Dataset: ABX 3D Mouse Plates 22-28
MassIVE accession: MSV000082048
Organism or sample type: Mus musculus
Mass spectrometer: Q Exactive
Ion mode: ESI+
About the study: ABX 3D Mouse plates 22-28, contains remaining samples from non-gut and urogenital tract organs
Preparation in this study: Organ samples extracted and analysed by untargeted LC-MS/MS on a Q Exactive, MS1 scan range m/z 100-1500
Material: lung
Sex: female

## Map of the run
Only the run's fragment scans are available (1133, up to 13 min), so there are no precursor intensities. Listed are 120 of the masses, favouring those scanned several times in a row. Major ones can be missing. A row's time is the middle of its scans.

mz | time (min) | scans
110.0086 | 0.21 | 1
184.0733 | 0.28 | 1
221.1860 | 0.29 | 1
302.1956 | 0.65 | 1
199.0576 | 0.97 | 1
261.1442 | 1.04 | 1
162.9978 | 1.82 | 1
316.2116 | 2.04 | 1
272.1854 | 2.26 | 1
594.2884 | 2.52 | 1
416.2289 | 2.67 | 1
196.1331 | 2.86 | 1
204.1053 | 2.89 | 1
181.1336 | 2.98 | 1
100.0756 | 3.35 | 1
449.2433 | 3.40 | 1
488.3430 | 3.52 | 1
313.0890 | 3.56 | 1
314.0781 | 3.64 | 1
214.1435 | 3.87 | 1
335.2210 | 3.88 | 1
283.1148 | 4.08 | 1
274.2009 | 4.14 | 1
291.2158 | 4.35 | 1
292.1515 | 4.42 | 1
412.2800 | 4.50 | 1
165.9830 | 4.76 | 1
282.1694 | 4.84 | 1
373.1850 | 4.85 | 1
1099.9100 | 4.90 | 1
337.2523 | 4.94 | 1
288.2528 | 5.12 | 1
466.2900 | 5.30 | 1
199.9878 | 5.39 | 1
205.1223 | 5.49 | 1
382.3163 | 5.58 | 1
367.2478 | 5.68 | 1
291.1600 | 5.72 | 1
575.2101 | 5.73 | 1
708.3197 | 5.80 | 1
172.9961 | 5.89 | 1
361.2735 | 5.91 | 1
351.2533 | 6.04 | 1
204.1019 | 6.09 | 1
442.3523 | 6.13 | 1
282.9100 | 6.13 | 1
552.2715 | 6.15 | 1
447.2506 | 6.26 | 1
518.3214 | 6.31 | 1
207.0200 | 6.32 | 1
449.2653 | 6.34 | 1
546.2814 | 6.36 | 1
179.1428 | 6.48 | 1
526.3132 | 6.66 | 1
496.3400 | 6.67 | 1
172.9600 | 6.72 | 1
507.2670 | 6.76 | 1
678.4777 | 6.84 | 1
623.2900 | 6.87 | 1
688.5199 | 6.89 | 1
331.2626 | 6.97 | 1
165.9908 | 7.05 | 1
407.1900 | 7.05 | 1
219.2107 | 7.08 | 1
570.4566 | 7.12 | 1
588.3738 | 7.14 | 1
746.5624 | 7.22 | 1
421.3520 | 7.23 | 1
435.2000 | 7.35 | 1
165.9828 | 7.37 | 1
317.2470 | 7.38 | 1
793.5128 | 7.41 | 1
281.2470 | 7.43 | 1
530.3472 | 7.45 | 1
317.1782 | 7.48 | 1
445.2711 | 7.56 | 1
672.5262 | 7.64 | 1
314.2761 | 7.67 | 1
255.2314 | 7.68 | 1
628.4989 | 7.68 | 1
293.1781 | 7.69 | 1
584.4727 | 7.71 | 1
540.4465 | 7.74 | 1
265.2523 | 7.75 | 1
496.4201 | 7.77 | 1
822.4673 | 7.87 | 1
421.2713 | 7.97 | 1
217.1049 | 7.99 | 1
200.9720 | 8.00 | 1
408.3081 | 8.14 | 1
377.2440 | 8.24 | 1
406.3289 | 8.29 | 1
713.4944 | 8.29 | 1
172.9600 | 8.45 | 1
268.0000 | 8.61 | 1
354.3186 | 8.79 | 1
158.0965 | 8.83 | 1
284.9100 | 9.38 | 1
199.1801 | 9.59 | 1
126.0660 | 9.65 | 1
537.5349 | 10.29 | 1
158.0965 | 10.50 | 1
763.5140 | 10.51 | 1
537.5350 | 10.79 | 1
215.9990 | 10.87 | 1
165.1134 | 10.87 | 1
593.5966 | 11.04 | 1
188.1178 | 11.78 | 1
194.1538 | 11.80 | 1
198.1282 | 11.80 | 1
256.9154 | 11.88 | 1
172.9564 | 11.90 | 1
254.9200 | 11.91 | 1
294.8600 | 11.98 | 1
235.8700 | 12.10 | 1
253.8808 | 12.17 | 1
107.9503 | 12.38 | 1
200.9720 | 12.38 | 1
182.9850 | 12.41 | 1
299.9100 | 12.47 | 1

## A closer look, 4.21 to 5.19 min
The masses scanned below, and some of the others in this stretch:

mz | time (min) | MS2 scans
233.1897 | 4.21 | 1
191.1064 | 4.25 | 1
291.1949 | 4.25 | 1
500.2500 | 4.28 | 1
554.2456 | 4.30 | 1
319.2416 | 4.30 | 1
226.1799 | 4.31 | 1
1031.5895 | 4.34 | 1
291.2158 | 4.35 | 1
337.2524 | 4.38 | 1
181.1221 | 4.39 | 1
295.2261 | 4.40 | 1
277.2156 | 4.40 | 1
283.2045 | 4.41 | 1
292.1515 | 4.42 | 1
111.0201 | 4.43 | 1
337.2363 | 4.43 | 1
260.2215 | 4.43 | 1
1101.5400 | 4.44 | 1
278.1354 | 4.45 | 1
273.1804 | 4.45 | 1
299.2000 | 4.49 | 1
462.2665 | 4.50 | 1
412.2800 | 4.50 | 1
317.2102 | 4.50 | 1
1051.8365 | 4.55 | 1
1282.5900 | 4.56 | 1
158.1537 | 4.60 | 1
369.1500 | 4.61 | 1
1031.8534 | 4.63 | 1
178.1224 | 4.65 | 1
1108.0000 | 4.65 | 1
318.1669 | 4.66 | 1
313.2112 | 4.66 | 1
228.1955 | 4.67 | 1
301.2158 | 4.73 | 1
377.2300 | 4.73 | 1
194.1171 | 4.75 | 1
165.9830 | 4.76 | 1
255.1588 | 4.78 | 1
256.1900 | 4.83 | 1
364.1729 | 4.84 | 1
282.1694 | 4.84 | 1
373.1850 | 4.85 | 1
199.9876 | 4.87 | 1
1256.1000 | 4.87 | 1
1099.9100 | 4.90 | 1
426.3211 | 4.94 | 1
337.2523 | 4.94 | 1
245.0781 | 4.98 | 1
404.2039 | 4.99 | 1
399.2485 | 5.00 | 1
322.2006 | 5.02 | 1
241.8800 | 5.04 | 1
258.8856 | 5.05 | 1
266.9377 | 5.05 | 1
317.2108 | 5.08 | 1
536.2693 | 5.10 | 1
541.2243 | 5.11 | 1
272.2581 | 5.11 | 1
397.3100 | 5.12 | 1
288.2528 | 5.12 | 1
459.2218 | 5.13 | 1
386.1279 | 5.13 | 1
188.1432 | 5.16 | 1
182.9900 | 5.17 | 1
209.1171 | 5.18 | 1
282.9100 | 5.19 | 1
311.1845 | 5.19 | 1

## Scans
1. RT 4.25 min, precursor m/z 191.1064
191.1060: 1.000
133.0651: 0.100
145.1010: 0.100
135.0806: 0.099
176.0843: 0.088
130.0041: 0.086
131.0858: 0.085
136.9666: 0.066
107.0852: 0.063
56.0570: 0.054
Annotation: Composition C12H15O2+; not identified further.
Peak formulas, by exact mass:
  107.0852 C8H11+
  131.0858 C10H11+
  133.0651 C9H9O+
  135.0806 C9H11O+
  145.1010 C11H13+
  191.1060 C12H15O2+ precursor
Chance of each structure for C12H14O2 [M+H]+:
  5% 3,6,8-trimethyl-3,4-dihydrochromen-2-one, Cc1cc(C)c2c(c1)CC(C)C(=O)O2
  5% 8-methoxy-5-methyl-3,4-dihydro-1H-naphthalen-2-one, COc1ccc(C)c2c1CC(=O)CC2
  3% 6-methoxy-7-methyl-3,4-dihydro-2H-naphthalen-1-one, COc1cc2c(cc1C)C(=O)CCC2
  3% CC1CCC(=O)C2(C)C=CC(=O)C=C12 (in silico)
  84% something else

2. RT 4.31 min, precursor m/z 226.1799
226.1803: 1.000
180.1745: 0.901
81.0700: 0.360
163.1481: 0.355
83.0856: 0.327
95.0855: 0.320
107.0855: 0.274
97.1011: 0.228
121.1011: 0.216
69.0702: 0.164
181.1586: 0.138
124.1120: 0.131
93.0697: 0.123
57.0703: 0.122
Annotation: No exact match. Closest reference: FA 13:1;O2 ([M+H-H2O]+ 227.1642), shifted by -0.9840 (+HN -O). Ion formula C13H24NO2+. Reads as O replaced by NH (such as acid to amide). The formula is firmer than the structure.
Peak formulas, by exact mass:
  57.0703 C4H9+
  69.0702 C5H9+
  81.0700 C6H9+
  83.0856 C6H11+
  93.0697 C7H9+
  95.0855 C7H11+
  97.1011 C7H13+
  107.0855 C8H11+
  121.1011 C9H13+
  124.1120 C8H14N+
  163.1481 C12H19+
  180.1745 C12H22N+
  181.1586 C12H21O+
  226.1803 C13H24NO2+ precursor

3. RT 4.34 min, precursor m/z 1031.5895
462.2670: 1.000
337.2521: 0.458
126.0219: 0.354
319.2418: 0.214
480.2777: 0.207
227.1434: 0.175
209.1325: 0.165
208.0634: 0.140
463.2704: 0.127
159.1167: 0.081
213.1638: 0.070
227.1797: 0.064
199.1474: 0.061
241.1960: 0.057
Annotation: Composition C52H91N2O14S2+; not identified further.
Peak formulas, by exact mass:
  126.0219 C2H8NO3S+
  159.1167 C12H15+
  199.1474 C15H19+
  208.0634 C7H14NO4S+
  213.1638 C16H21+
  227.1434 C16H19O+
  227.1797 C17H23+
  462.2670 C26H40NO4S+
  480.2777 C26H42NO5S+

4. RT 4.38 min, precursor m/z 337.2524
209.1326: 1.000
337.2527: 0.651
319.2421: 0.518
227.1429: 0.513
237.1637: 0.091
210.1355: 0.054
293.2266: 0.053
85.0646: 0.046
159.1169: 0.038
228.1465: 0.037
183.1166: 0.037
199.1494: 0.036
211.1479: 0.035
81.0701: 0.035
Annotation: Best ion formula, uncertain: C24H33O+.
Peak formulas, by exact mass:
  85.0646 C5H9O+
  209.1326 C16H17+
  227.1429 C16H19O+
  237.1637 C18H21+
  293.2266 C22H29+
  319.2421 C24H31+
  337.2527 C24H33O+ precursor

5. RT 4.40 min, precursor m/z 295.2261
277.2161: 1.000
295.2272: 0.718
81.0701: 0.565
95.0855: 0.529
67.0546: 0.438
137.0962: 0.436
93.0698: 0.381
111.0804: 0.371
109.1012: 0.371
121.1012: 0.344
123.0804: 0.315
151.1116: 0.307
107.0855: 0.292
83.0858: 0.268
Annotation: Composition C18H31O3+; not identified further.
Peak formulas, by exact mass:
  67.0546 C5H7+
  81.0701 C6H9+
  83.0858 C6H11+
  93.0698 C7H9+
  95.0855 C7H11+
  107.0855 C8H11+
  109.1012 C8H13+
  111.0804 C7H11O+
  121.1012 C9H13+
  123.0804 C8H11O+
  137.0962 C9H13O+
  151.1116 C10H15O+
  277.2161 C18H29O2+
  295.2272 C18H31O3+ precursor

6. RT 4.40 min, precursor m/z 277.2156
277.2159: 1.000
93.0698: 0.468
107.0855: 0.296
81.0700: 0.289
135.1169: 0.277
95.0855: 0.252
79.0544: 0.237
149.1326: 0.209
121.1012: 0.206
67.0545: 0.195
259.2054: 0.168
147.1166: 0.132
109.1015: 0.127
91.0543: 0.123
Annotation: Composition C18H29O2+; not identified further.
Peak formulas, by exact mass:
  67.0545 C5H7+
  79.0544 C6H7+
  81.0700 C6H9+
  91.0543 C7H7+
  93.0698 C7H9+
  95.0855 C7H11+
  107.0855 C8H11+
  109.1015 C8H13+
  121.1012 C9H13+
  135.1169 C10H15+
  147.1166 C11H15+
  149.1326 C11H17+
  259.2054 C18H27O+
  277.2159 C18H29O2+ precursor

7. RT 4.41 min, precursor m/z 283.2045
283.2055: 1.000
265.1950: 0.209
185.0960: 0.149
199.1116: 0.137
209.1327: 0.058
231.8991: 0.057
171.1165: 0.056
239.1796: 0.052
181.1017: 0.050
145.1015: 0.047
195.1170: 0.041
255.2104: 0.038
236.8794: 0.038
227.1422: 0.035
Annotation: Best ion formula, uncertain: C20H27O+.
Peak formulas, by exact mass:
  145.1015 C11H13+
  171.1165 C13H15+
  181.1017 C14H13+
  185.0960 C13H13O+
  195.1170 C15H15+
  199.1116 C14H15O+
  209.1327 C16H17+
  227.1422 C16H19O+
  239.1796 C18H23+
  255.2104 C19H27+
  265.1950 C20H25+
  283.2055 C20H27O+ precursor

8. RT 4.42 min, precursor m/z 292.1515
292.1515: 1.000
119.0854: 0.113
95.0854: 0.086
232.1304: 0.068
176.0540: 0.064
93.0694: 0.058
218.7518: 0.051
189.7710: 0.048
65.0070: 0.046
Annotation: Best ion formula, uncertain: C14H23NNaO4+.
Peak formulas, by exact mass:
  93.0694 C7H9+
  95.0854 C7H11+
  119.0854 C9H11+
  232.1304 C12H19NNaO2+
  292.1515 C14H23NNaO4+ precursor

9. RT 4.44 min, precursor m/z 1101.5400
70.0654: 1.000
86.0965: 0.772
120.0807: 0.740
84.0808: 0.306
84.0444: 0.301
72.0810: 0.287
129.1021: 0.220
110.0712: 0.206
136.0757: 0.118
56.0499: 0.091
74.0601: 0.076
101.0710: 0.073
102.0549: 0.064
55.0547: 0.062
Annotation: Low-mass fragments fit 136.0757 C8H10NO+, 129.1021 C6H13N2O+, 120.0807 C8H10N+, 110.0712 C5H8N3+, 102.0549 C4H8NO2+, 101.0710 C4H9N2O+, 86.0965 C5H12N+, 84.0808 C5H10N+, 84.0444 C4H6NO+, 74.0601 C3H8NO+, 72.0810 C4H10N+, 70.0654 C4H8N+, 56.0499 C3H6N+, 55.0547 C4H7+. Possible markers: 120.0807 (phenylalanine immonium), 110.0712 (histidine immonium), 86.0965 (leucine or isoleucine immonium).

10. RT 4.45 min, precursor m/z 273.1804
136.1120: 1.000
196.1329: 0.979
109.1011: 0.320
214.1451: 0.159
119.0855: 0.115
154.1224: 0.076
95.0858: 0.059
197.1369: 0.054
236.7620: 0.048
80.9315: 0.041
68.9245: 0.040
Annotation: Likely formula C13H21NO4 ([M+NH4]+, ion C13H25N2O4+).
Peak formulas, by exact mass:
  95.0858 C7H11+
  109.1011 C8H13+
  119.0855 C9H11+
  136.1120 C9H14N+
  154.1224 C9H16NO+
  196.1329 C11H18NO2+

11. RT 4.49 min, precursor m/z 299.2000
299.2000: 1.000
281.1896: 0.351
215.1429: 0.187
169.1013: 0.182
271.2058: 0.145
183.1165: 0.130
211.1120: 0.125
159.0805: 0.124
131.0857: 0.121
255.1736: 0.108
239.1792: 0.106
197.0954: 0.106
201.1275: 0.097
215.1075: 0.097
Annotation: Composition C20H27O2+; not identified further.
Peak formulas, by exact mass:
  131.0857 C10H11+
  159.0805 C11H11O+
  169.1013 C13H13+
  183.1165 C14H15+
  197.0954 C14H13O+
  201.1275 C14H17O+
  211.1120 C15H15O+
  215.1075 C14H15O2+
  215.1429 C15H19O+
  239.1792 C18H23+
  255.1736 C18H23O+
  271.2058 C19H27O+
  281.1896 C20H25O+
  299.2000 C20H27O2+ precursor

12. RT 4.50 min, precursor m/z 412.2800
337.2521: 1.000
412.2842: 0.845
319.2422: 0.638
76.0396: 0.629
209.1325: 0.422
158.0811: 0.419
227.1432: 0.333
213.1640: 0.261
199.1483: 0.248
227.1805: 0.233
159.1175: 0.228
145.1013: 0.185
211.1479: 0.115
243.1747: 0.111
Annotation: Low-mass fragments fit 158.0811 C7H12NO3+, 145.1013 C11H13+, 76.0396 C2H6NO2+.

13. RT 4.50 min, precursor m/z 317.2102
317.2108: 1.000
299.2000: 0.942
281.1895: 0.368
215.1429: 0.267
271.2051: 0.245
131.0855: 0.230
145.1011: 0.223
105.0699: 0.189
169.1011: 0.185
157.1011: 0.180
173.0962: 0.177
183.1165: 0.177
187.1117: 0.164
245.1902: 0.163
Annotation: Composition C20H29O3+; not identified further.
Peak formulas, by exact mass:
  105.0699 C8H9+
  131.0855 C10H11+
  145.1011 C11H13+
  157.1011 C12H13+
  169.1011 C13H13+
  173.0962 C12H13O+
  183.1165 C14H15+
  187.1117 C13H15O+
  215.1429 C15H19O+
  245.1902 C17H25O+
  271.2051 C19H27O+
  281.1895 C20H25O+
  299.2000 C20H27O2+
  317.2108 C20H29O3+ precursor

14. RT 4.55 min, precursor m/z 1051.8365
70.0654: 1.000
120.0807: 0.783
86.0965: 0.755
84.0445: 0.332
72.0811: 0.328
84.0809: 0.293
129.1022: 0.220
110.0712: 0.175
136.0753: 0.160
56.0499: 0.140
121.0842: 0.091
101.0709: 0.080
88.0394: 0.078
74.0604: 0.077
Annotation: Low-mass fragments fit 129.1022 C6H13N2O+, 120.0807 C8H10N+, 110.0712 C5H8N3+, 101.0709 C4H9N2O+, 88.0394 C3H6NO2+, 86.0965 C5H12N+, 84.0809 C5H10N+, 84.0445 C4H6NO+, 74.0604 C3H8NO+, 72.0811 C4H10N+, 70.0654 C4H8N+, 56.0499 C3H6N+. Possible markers: 120.0807 (phenylalanine immonium), 110.0712 (histidine immonium), 86.0965 (leucine or isoleucine immonium).

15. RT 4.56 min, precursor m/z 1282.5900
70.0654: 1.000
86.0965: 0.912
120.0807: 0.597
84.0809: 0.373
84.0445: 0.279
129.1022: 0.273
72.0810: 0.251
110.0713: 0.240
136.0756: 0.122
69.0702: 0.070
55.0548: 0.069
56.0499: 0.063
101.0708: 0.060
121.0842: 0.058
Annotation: Low-mass fragments fit 136.0756 C8H10NO+, 129.1022 C6H13N2O+, 120.0807 C8H10N+, 110.0713 C5H8N3+, 101.0708 C4H9N2O+, 86.0965 C5H12N+, 84.0809 C5H10N+, 84.0445 C4H6NO+, 72.0810 C4H10N+, 70.0654 C4H8N+, 69.0702 C5H9+, 56.0499 C3H6N+, 55.0548 C4H7+. Possible markers: 120.0807 (phenylalanine immonium), 110.0713 (histidine immonium), 86.0965 (leucine or isoleucine immonium).

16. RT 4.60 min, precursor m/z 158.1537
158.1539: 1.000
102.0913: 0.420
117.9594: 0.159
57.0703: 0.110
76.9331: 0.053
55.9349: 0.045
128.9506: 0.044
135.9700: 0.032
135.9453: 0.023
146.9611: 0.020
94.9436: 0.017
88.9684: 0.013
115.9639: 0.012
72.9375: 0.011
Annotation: Likely formula C9H19NO ([M+H]+, ion C9H20NO+).
Peak formulas, by exact mass:
  57.0703 C4H9+
  102.0913 C5H12NO+
  158.1539 C9H20NO+ precursor

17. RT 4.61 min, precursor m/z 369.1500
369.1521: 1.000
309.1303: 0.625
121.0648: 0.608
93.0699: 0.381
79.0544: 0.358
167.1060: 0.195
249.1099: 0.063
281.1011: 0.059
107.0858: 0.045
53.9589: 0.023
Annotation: Likely formula C16H26O8 ([M+Na]+, ion C16H26NaO8+).
Peak formulas, by exact mass:
  79.0544 C6H7+
  93.0699 C7H9+
  107.0858 C8H11+
  121.0648 C8H9O+
  167.1060 C10H15O2+
  249.1099 C12H18NaO4+
  281.1011 C14H17O6+
  309.1303 C14H22NaO6+
  369.1521 C16H26NaO8+ precursor
Chance of each structure for C16H26O8 [M+Na]+:
  10% (3,5,6-triacetyloxy-2-methylheptyl) acetate, CC(=O)OCC(C)C(CC(OC(C)=O)C(C)OC(C)=O)OC(C)=O
  5% (2,3,4-triacetyloxy-5-methylheptyl) acetate, CCC(C)C(OC(C)=O)C(OC(C)=O)C(COC(C)=O)OC(C)=O
  85% something else

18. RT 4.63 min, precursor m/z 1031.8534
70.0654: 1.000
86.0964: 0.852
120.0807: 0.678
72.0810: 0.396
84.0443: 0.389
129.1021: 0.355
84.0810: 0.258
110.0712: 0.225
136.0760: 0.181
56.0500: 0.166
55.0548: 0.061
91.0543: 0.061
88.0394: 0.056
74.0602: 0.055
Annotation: Low-mass fragments fit 136.0760 C8H10NO+, 129.1021 C6H13N2O+, 120.0807 C8H10N+, 110.0712 C5H8N3+, 91.0543 C7H7+, 88.0394 C3H6NO2+, 86.0964 C5H12N+, 84.0810 C5H10N+, 84.0443 C4H6NO+, 74.0602 C3H8NO+, 72.0810 C4H10N+, 70.0654 C4H8N+, 56.0500 C3H6N+, 55.0548 C4H7+. Possible markers: 136.0760 (tyrosine immonium), 120.0807 (phenylalanine immonium), 110.0712 (histidine immonium).

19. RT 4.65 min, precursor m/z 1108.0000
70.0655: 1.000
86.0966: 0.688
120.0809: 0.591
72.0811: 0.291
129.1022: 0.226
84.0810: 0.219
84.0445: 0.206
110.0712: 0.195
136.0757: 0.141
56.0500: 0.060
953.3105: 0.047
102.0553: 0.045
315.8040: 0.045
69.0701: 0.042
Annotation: Low-mass fragments fit 136.0757 C8H10NO+, 129.1022 C6H13N2O+, 120.0809 C8H10N+, 110.0712 C5H8N3+, 86.0966 C5H12N+, 84.0810 C5H10N+, 84.0445 C4H6NO+, 72.0811 C4H10N+, 70.0655 C4H8N+, 56.0500 C3H6N+. Possible markers: 120.0809 (phenylalanine immonium), 110.0712 (histidine immonium), 86.0966 (leucine or isoleucine immonium).

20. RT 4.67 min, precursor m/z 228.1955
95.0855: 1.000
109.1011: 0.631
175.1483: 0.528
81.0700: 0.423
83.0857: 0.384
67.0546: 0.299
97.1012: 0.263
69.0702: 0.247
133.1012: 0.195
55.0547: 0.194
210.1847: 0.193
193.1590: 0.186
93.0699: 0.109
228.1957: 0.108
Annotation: Composition C13H26NO2+; not identified further.
Peak formulas, by exact mass:
  55.0547 C4H7+
  67.0546 C5H7+
  69.0702 C5H9+
  81.0700 C6H9+
  83.0857 C6H11+
  93.0699 C7H9+
  95.0855 C7H11+
  97.1012 C7H13+
  109.1011 C8H13+
  133.1012 C10H13+
  175.1483 C13H19+
  193.1590 C13H21O+
  210.1847 C13H24NO+
  228.1957 C13H26NO2+ precursor

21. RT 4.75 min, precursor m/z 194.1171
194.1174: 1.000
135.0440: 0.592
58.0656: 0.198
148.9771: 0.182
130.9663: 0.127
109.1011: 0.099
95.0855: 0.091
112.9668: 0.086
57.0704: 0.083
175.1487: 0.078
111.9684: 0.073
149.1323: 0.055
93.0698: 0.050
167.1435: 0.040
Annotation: Composition C11H16NO2+; not identified further.
Peak formulas, by exact mass:
  57.0704 C4H9+
  58.0656 C3H8N+
  93.0698 C7H9+
  95.0855 C7H11+
  109.1011 C8H13+
  135.0440 C8H7O2+
  194.1174 C11H16NO2+ precursor
Chance of each structure for C11H16NO2 [M]+:
  38% (4-carboxyphenyl)methyl-trimethylazanium, C[N+](C)(C)Cc1ccc(C(=O)O)cc1
  62% something else

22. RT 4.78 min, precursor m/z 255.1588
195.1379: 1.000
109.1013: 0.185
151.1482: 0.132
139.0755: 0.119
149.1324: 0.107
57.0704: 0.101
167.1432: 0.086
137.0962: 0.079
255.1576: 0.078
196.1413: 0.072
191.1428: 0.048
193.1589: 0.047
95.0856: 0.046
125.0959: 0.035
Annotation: Composition C14H23O4+; not identified further.
Peak formulas, by exact mass:
  57.0704 C4H9+
  95.0856 C7H11+
  109.1013 C8H13+
  137.0962 C9H13O+
  139.0755 C8H11O2+
  149.1324 C11H17+
  151.1482 C11H19+
  167.1432 C11H19O+
  191.1428 C13H19O+
  193.1589 C13H21O+
  195.1379 C12H19O2+
  255.1576 C14H23O4+ precursor

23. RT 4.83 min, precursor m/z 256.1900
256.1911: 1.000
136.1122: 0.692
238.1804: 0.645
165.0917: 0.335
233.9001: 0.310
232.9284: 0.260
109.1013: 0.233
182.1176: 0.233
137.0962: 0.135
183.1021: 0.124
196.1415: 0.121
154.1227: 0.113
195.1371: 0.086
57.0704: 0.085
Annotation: Likely formula C14H25NO3 ([M+H]+, ion C14H26NO3+).
Peak formulas, by exact mass:
  57.0704 C4H9+
  109.1013 C8H13+
  136.1122 C9H14N+
  137.0962 C9H13O+
  154.1227 C9H16NO+
  182.1176 C10H16NO2+
  183.1021 C10H15O3+
  195.1371 C12H19O2+
  238.1804 C14H24NO2+
  256.1911 C14H26NO3+ precursor
Chance of each structure for C14H25NO3 [M+H]+:
  11% CC(C)(C)NC(=O)C1CCC(C)(C(=O)O)C1(C)C
  89% something else

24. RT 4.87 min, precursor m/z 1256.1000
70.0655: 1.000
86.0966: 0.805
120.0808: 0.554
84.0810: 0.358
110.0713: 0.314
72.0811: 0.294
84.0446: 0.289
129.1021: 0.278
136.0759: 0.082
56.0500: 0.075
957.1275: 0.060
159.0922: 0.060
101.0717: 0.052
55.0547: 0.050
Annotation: Low-mass fragments fit 159.0922 C10H11N2+, 136.0759 C8H10NO+, 129.1021 C6H13N2O+, 120.0808 C8H10N+, 110.0713 C5H8N3+, 86.0966 C5H12N+, 84.0810 C5H10N+, 84.0446 C4H6NO+, 72.0811 C4H10N+, 70.0655 C4H8N+, 56.0500 C3H6N+. Possible markers: 120.0808 (phenylalanine immonium), 110.0713 (histidine immonium), 86.0966 (leucine or isoleucine immonium).

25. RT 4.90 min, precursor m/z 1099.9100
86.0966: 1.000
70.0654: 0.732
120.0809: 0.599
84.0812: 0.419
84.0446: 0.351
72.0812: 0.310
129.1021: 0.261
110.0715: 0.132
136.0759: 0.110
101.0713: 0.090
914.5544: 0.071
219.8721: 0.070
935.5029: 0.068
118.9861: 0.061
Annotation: Low-mass fragments fit 136.0759 C8H10NO+, 129.1021 C6H13N2O+, 120.0809 C8H10N+, 110.0715 C5H8N3+, 101.0713 C4H9N2O+, 86.0966 C5H12N+, 84.0812 C5H10N+, 84.0446 C4H6NO+, 72.0812 C4H10N+, 70.0654 C4H8N+. Possible markers: 120.0809 (phenylalanine immonium), 86.0966 (leucine or isoleucine immonium), 84.0812 (lysine or pipecolate immonium).

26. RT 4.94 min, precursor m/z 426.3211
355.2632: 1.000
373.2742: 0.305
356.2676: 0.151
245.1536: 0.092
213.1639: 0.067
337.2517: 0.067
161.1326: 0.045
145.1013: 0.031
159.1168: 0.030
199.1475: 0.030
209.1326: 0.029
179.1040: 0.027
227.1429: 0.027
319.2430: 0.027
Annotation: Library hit: cholic acid; C24H40O5; [M+NH4]+; CC(CCC(=O)O)C1CCC2C3C(O)CC4CC(O)CCC4(C)C3CC(O)C12C.
Peak formulas, by exact mass:
  145.1013 C11H13+
  159.1168 C12H15+
  161.1326 C12H17+
  199.1475 C15H19+
  209.1326 C16H17+
  213.1639 C16H21+
  227.1429 C16H19O+
  337.2517 C24H33O+
  355.2632 C24H35O2+
  373.2742 C24H37O3+

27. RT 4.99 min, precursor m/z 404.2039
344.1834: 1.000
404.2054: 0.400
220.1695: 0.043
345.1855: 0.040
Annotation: Likely formula C20H31NO6 ([M+Na]+, ion C20H31NNaO6+).
Peak formulas, by exact mass:
  220.1695 C14H22NO+
  344.1834 C18H27NNaO4+
  404.2054 C20H31NNaO6+ precursor

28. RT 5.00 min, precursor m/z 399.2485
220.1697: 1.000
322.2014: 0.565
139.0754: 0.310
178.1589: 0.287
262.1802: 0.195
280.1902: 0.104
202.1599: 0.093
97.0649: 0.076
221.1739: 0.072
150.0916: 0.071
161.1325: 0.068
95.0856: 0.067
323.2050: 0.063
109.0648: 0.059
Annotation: Comes out with scan 27, and the two masses fit one molecule, C20H31NO6, as [M+Na]+ there and [M+NH4]+ here. So this ion is probably C20H35N2O6+.
Peak formulas, by exact mass:
  95.0856 C7H11+
  97.0649 C6H9O+
  109.0648 C7H9O+
  139.0754 C8H11O2+
  150.0916 C9H12NO+
  161.1325 C12H17+
  178.1589 C12H20N+
  202.1599 C14H20N+
  220.1697 C14H22NO+
  262.1802 C16H24NO2+
  280.1902 C16H26NO3+
  322.2014 C18H28NO4+

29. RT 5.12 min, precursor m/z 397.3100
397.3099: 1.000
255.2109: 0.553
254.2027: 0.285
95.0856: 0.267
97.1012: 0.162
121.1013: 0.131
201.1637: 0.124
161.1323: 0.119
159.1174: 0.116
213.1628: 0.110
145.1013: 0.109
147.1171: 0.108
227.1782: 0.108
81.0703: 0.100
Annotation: Composition C27H41O2+; not identified further. Class: Steroids and steroid derivatives.
Peak formulas, by exact mass:
  81.0703 C6H9+
  95.0856 C7H11+
  97.1012 C7H13+
  121.1013 C9H13+
  145.1013 C11H13+
  147.1171 C11H15+
  159.1174 C12H15+
  161.1323 C12H17+
  201.1637 C15H21+
  213.1628 C16H21+
  254.2027 C19H26+•
  255.2109 C19H27+
  397.3099 C27H41O2+ precursor

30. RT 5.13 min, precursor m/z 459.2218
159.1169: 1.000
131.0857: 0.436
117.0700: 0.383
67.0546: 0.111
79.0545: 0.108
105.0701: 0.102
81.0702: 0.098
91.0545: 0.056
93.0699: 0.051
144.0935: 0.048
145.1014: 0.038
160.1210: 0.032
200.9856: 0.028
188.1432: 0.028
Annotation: Best ion formula, uncertain: C22H35O10+.
Peak formulas, by exact mass:
  67.0546 C5H7+
  79.0545 C6H7+
  81.0702 C6H9+
  91.0545 C7H7+
  93.0699 C7H9+
  105.0701 C8H9+
  117.0700 C9H9+
  131.0857 C10H11+
  159.1169 C12H15+

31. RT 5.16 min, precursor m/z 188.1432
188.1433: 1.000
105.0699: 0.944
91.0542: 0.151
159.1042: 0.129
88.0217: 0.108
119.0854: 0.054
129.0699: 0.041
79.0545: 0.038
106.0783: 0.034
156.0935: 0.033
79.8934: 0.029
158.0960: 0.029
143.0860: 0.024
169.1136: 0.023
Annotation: Composition C13H18N+; not identified further.
Peak formulas, by exact mass:
  79.0545 C6H7+
  91.0542 C7H7+
  105.0699 C8H9+
  119.0854 C9H11+
  129.0699 C10H9+
  159.1042 C11H13N+•
  188.1433 C13H18N+ precursor

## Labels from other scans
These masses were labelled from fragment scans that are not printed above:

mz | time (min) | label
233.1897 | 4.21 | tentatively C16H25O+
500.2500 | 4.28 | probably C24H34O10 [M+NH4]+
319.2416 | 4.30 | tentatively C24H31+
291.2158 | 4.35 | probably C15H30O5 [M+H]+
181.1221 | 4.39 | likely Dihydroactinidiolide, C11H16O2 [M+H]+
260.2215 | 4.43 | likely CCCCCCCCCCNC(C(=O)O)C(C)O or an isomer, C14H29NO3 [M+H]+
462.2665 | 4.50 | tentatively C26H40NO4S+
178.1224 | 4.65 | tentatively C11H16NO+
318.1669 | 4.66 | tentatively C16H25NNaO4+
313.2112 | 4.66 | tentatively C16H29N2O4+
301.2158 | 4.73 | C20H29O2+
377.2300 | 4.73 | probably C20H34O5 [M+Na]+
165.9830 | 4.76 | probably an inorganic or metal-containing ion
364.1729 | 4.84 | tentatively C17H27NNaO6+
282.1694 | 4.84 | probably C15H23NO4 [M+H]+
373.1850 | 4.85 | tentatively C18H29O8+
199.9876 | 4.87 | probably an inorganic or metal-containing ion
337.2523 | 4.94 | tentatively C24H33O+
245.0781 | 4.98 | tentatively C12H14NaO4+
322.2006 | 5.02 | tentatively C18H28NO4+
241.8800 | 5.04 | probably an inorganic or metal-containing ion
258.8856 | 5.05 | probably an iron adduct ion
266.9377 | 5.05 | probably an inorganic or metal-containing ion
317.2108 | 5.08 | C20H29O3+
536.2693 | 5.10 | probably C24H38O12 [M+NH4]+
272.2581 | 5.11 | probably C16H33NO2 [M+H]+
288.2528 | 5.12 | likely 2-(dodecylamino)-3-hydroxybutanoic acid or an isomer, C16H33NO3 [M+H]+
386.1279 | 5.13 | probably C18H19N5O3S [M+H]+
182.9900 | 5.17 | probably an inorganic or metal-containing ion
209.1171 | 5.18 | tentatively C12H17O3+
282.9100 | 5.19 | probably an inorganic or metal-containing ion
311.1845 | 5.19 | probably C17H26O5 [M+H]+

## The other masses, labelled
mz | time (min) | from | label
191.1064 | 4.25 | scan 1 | C12H15O2+
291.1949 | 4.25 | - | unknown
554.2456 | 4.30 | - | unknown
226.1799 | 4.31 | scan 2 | C13H24NO2+
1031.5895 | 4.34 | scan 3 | C52H91N2O14S2+
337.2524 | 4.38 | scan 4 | tentatively C24H33O+
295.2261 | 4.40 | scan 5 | C18H31O3+
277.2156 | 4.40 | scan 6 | C18H29O2+
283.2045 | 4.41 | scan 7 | tentatively C20H27O+
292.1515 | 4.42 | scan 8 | tentatively C14H23NNaO4+
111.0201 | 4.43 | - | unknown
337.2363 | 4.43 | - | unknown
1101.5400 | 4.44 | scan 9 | unknown
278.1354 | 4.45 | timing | probably [M+Na]+ of the molecule that gives 273.1804 (C13H21NO4)
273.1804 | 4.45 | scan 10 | probably C13H21NO4 [M+NH4]+
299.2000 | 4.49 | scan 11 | C20H27O2+
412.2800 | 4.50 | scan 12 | unknown
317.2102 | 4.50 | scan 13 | C20H29O3+
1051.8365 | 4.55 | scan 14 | unknown
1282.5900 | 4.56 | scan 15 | unknown
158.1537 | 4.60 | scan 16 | probably C9H19NO [M+H]+
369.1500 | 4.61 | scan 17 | probably C16H26O8 [M+Na]+
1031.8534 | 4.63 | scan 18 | unknown
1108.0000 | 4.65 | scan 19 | unknown
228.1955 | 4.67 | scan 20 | C13H26NO2+
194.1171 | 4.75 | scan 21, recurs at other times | C11H16NO2+ (perhaps background, or a peak's tail)
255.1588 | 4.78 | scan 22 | C14H23O4+
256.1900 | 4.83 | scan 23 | probably C14H25NO3 [M+H]+
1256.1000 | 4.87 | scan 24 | unknown
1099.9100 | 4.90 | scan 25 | unknown
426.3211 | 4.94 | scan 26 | putatively cholic acid, C24H40O5 [M+NH4]+
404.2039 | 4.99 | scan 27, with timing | probably [M+Na]+ of the molecule that gives 399.2485 (C20H31NO6)
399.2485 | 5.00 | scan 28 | probably C20H31NO6 [M+NH4]+
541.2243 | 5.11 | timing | probably [M+Na]+ of the molecule that gives 536.2693 (C24H38O12)
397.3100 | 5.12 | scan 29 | C27H41O2+
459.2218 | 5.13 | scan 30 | tentatively C22H35O10+
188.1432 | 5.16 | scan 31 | C13H18N+

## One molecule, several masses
- At 4.45 min, 2 masses probably come from one molecule, C13H21NO4: 273.1804 [M+NH4]+ and 278.1354 [M+Na]+.
- At 5.00 min, 2 masses probably come from one molecule, C20H31NO6: 399.2485 [M+NH4]+ and 404.2039 [M+Na]+.
- At 5.10 min, 2 masses probably come from one molecule, C24H38O12: 536.2693 [M+NH4]+ and 541.2243 [M+Na]+.